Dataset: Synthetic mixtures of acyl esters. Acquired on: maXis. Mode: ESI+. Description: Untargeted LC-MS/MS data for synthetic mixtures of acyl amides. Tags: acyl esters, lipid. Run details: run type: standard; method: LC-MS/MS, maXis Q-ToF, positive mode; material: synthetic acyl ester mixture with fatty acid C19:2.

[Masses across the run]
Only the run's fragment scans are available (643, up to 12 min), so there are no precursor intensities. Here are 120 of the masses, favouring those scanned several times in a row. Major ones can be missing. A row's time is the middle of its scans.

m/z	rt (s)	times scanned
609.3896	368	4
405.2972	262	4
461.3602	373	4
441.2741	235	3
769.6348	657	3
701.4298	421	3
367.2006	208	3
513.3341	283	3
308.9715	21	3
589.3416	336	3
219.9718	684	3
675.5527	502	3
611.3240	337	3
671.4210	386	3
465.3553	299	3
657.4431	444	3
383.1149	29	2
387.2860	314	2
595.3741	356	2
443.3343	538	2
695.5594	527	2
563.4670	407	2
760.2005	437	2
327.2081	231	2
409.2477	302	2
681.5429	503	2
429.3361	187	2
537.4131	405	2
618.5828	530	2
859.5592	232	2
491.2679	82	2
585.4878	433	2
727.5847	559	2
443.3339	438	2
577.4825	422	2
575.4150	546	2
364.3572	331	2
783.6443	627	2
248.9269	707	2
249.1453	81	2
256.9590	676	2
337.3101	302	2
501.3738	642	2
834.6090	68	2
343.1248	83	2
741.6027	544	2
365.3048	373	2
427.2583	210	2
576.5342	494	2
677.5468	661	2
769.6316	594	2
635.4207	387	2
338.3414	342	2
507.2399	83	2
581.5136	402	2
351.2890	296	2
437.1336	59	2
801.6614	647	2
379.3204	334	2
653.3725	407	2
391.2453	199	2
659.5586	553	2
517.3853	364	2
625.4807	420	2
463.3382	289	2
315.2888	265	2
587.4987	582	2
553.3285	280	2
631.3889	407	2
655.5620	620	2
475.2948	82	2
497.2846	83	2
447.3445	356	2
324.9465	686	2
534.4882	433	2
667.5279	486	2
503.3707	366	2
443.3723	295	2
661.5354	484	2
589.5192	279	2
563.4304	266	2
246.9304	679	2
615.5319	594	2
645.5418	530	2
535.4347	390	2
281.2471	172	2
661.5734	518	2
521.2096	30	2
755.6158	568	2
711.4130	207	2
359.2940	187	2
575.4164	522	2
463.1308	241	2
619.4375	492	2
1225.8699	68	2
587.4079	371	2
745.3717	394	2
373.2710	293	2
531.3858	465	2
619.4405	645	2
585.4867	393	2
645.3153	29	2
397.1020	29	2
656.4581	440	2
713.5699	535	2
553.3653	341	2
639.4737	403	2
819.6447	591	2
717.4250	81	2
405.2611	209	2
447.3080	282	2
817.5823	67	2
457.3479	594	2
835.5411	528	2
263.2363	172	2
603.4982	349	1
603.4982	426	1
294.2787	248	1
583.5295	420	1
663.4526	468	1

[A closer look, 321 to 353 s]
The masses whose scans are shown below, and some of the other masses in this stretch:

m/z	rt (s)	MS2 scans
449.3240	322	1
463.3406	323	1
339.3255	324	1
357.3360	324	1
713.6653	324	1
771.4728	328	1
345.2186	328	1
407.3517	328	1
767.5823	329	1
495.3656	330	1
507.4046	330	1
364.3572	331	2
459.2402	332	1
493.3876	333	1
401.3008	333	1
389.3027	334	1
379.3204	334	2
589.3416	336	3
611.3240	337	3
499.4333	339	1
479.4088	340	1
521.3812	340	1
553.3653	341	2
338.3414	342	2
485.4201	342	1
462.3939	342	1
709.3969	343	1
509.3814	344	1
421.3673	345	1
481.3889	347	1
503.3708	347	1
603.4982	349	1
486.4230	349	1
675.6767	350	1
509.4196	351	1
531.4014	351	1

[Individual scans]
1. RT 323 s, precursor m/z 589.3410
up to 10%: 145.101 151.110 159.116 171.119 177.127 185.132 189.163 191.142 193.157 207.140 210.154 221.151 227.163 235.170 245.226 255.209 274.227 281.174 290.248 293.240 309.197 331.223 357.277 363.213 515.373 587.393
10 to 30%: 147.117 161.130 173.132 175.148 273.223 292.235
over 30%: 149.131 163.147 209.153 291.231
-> By mass alone: 173.132 C13H17+.

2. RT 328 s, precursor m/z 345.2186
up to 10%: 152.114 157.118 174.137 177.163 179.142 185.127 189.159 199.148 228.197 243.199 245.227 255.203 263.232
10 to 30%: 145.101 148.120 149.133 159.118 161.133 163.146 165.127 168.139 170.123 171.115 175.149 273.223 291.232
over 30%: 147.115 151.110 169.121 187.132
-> By mass alone: 169.121 C10H17O2+, 145.101 C11H13+.

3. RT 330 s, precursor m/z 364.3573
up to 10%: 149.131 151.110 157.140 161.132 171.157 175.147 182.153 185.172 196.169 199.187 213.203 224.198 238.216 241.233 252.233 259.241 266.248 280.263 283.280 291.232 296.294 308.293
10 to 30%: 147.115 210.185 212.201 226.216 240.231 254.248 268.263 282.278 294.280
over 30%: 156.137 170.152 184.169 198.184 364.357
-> Tentatively the lipid FA 18:2 amide of hexylamine (C24H45NO, [M+H]+).
Fragment ions:
m/z 147.115 C11H15+
m/z 151.110 C10H15O+
m/z 156.137 C9H18NO+
m/z 161.132 C12H17+
m/z 170.152 C10H20NO+ (loss of C14H26)
m/z 175.147 C13H19+
m/z 182.153 C11H20NO+ (loss of C13H26)
m/z 184.169 C11H22NO+ (loss of C13H24)
m/z 196.169 C12H22NO+ (loss of C12H24)
m/z 198.184 C12H24NO+ (loss of C12H22)
m/z 226.216 C14H28NO+ (loss of C10H18)
m/z 240.231 C15H30NO+ (loss of C9H16)
m/z 268.263 C17H34NO+ (loss of C7H12)
m/z 280.263 C18H34NO+ (loss of C6H12)
m/z 282.278 C18H36NO+ (loss of C6H10)
m/z 308.293 C20H38NO+ (loss of C4H8)
m/z 364.357 precursor

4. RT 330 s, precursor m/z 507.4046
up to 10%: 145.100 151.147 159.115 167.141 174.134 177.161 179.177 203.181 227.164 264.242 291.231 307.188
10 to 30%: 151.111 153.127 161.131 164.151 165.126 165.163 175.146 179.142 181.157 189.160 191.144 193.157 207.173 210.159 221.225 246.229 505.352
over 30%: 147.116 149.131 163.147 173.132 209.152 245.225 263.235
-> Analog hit: *OC(CCCCCCCC)CC(=O)O with * = one 19:2 acyl chain | [M+H]+ | delta +27.9949 | +CO. 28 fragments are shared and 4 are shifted. Ion C31H55O5+, neutral C31H54O5. Treat the relationship as a lead only.
Fragment ions:
m/z 147.116 C11H15+
m/z 151.111 C10H15O+
m/z 151.147 C11H19+
m/z 153.127 C10H17O+
m/z 161.131 C12H17+
m/z 165.126 C11H17O+
m/z 165.163 C12H21+
m/z 173.132 C13H17+
m/z 179.142 C12H19O+
m/z 181.157 C12H21O+
m/z 193.157 C13H21O+
m/z 207.173 C14H23O+
m/z 209.152 C13H21O2+
m/z 227.164 C13H23O3+
m/z 245.225 C18H29+
m/z 263.235 C18H31O+

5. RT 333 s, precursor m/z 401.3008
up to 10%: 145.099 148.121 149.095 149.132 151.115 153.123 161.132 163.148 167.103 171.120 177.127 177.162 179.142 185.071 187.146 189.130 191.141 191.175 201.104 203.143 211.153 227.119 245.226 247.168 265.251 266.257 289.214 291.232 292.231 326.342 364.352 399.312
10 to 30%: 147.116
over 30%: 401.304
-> By mass alone: 147.116 C11H15+.

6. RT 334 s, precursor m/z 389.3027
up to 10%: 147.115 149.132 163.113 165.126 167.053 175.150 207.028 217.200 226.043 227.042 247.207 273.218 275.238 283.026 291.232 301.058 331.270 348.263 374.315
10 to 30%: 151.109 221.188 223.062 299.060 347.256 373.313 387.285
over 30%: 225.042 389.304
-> By mass alone: 165.126 C11H17O+.

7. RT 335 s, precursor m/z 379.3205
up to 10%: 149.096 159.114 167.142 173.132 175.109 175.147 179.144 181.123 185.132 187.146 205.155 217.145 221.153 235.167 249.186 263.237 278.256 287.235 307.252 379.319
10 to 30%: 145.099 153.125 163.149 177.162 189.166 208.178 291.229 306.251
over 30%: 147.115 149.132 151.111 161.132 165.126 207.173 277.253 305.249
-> Likely formula C24H42O3 ([M+H]+, ion C24H43O3+).
Fragment ions:
m/z 145.099 C11H13+
m/z 147.115 C11H15+
m/z 149.096 C10H13O+
m/z 151.111 C10H15O+
m/z 161.132 C12H17+
m/z 165.126 C11H17O+
m/z 167.142 C11H19O+
m/z 173.132 C13H17+
m/z 175.147 C13H19+
m/z 177.162 C13H21+
m/z 185.132 C14H17+
m/z 187.146 C14H19+
m/z 207.173 C14H23O+ (loss of C10H20O2)
m/z 221.153 C14H21O2+ (loss of C10H22O)
m/z 235.167 C15H23O2+ (loss of C9H20O)
m/z 379.319 precursor

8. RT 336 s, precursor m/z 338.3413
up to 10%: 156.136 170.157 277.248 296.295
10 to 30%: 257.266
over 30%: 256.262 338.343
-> The ion is C22H44NO+.
Fragment ions:
m/z 256.262 C16H34NO+ (loss of C6H10)
m/z 338.343 precursor

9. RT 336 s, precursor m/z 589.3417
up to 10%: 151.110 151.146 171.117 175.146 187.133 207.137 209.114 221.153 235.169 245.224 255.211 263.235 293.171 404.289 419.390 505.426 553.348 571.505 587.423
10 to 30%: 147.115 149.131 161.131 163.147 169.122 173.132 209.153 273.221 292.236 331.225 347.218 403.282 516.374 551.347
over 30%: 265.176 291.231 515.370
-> By mass alone: 173.132 C13H17+, 169.122 C10H17O2+, 161.131 C12H17+, 151.110 C10H15O+.

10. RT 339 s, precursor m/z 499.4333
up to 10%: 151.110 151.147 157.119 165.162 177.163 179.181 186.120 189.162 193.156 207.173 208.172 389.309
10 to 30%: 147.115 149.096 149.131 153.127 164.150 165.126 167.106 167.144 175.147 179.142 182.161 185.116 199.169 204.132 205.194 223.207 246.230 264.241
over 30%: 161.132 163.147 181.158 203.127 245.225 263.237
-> Level 4: C30H59O5+.
Fragment ions:
m/z 147.115 C11H15+
m/z 149.096 C10H13O+
m/z 151.110 C10H15O+
m/z 151.147 C11H19+
m/z 153.127 C10H17O+
m/z 161.132 C12H17+
m/z 165.126 C11H17O+
m/z 165.162 C12H21+
m/z 167.106 C10H15O2+
m/z 175.147 C13H19+
m/z 177.163 C13H21+
m/z 179.142 C12H19O+
m/z 181.158 C12H21O+
m/z 185.116 C10H17O3+
m/z 189.162 C14H21+
m/z 203.127 C10H19O4+
m/z 205.194 C15H25+
m/z 207.173 C14H23O+
m/z 245.225 C18H29+

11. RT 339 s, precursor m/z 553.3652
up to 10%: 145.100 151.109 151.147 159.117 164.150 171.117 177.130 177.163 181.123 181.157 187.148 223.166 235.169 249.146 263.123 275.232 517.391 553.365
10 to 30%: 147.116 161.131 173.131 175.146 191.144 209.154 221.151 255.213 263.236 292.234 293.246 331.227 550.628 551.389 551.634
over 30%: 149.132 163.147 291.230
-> By mass alone: 173.131 C13H17+, 161.131 C12H17+, 151.147 C11H19+, 147.116 C11H15+, 145.100 C11H13+.

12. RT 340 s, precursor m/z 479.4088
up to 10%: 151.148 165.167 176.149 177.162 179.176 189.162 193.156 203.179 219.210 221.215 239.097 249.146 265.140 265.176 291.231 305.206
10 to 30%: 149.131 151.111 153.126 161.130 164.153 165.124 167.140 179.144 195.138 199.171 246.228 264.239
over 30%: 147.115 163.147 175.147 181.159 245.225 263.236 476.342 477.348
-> C30H54O4, seen as [M+H]+: *OC(CCCCCCCC)CC(=O)O with * = one 19:2 acyl chain.
Fragment ions:
m/z 147.115 C11H15+
m/z 151.111 C10H15O+
m/z 151.148 C11H19+
m/z 153.126 C10H17O+
m/z 175.147 C13H19+
m/z 177.162 C13H21+
m/z 189.162 C14H21+
m/z 203.179 C15H23+
m/z 219.210 C16H27+
m/z 245.225 C18H29+
m/z 263.236 C18H31O+

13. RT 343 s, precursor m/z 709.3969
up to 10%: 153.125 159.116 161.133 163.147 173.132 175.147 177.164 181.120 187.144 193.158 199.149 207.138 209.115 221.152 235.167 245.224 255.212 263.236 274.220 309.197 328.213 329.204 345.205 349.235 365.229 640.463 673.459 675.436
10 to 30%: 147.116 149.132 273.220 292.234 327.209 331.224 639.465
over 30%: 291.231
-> By mass alone: 173.132 C13H17+, 147.116 C11H15+.

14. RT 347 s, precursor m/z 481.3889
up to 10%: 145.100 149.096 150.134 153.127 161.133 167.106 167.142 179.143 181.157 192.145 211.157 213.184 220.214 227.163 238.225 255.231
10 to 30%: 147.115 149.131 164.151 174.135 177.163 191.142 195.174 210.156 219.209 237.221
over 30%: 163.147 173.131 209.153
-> The ion is C29H53O5+.
Fragment ions:
m/z 145.100 C11H13+
m/z 147.115 C11H15+
m/z 149.096 C10H13O+
m/z 153.127 C10H17O+
m/z 167.142 C11H19O+
m/z 173.131 C13H17+
m/z 177.163 C13H21+
m/z 181.157 C12H21O+
m/z 191.142 C13H19O+
m/z 209.153 C13H21O2+
m/z 219.209 C16H27+
m/z 227.163 C13H23O3+
m/z 237.221 C16H29O+

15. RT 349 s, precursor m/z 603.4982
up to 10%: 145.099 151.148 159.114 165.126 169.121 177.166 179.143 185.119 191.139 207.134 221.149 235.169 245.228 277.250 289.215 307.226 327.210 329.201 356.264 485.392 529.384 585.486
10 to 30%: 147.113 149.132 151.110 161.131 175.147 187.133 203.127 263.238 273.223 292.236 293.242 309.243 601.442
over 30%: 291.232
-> The ion is C38H67O5+.

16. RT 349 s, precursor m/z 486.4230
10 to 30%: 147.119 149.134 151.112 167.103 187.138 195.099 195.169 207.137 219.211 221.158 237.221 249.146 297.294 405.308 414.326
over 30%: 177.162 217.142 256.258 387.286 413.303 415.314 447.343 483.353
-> Best ion formula, uncertain: C29H57O5+. What was isolated is the M+1 isotope of that ion.

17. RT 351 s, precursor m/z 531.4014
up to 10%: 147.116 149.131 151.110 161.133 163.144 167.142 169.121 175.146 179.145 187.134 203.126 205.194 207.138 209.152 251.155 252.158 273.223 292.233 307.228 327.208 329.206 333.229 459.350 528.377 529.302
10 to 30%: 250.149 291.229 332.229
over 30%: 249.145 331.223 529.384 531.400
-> Best ion formula, uncertain: C31H56NaO5+. This ion alone may not settle the call.
Fragment ions:
m/z 147.116 C11H15+
m/z 167.142 C11H19O+
m/z 169.121 C10H17O2+
m/z 249.145 C13H22NaO3+
m/z 331.223 C19H32NaO3+
m/z 531.400 precursor

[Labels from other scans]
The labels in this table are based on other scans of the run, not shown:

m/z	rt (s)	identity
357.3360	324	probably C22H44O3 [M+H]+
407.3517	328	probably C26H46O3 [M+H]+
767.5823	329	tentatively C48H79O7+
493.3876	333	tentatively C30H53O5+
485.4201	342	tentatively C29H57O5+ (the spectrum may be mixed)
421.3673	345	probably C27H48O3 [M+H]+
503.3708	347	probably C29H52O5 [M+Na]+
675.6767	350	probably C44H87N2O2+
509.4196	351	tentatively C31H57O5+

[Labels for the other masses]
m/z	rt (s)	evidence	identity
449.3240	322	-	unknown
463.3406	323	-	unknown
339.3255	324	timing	probably [M+H-H2O]+ of the molecule that gives 357.3360 (C22H44O3)
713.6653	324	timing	probably [2M+H]+ of the molecule that gives 357.3360 (C22H44O3)
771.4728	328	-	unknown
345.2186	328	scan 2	unknown
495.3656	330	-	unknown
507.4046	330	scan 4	probably C31H54O5 [M+H]+
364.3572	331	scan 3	tentatively FA 18:2 amide of hexylamine, C24H45NO [M+H]+
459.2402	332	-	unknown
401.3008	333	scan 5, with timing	probably [M+Na]+ of the molecule that gives 379.3204 (C24H42O3)
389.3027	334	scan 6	unknown
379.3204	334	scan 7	probably C24H42O3 [M+H]+
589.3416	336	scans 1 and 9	unknown
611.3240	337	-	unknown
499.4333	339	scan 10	C30H59O5+
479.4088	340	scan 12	probably C30H54O4 [M+H]+
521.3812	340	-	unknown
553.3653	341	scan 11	unknown
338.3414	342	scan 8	C22H44NO+
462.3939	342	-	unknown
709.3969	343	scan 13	unknown
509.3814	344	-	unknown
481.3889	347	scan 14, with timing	probably [M+H]+ of the molecule that gives 503.3708 (C29H52O5)
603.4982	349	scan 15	probably C38H67O5+
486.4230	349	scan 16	perhaps an isotope peak of C29H57O5+
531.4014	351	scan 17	tentatively C31H56NaO5+

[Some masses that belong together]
- At 324 s, 3 masses probably come from one molecule, C22H44O3: 357.3360 [M+H]+, 339.3255 [M+H-H2O]+ and 713.6653 [2M+H]+.
- At 334 s, 2 masses probably come from one molecule, C24H42O3: 379.3204 [M+H]+ and 401.3008 [M+Na]+.
- At 347 s, 2 masses probably come from one molecule, C29H52O5: 503.3708 [M+Na]+ and 481.3889 [M+H]+.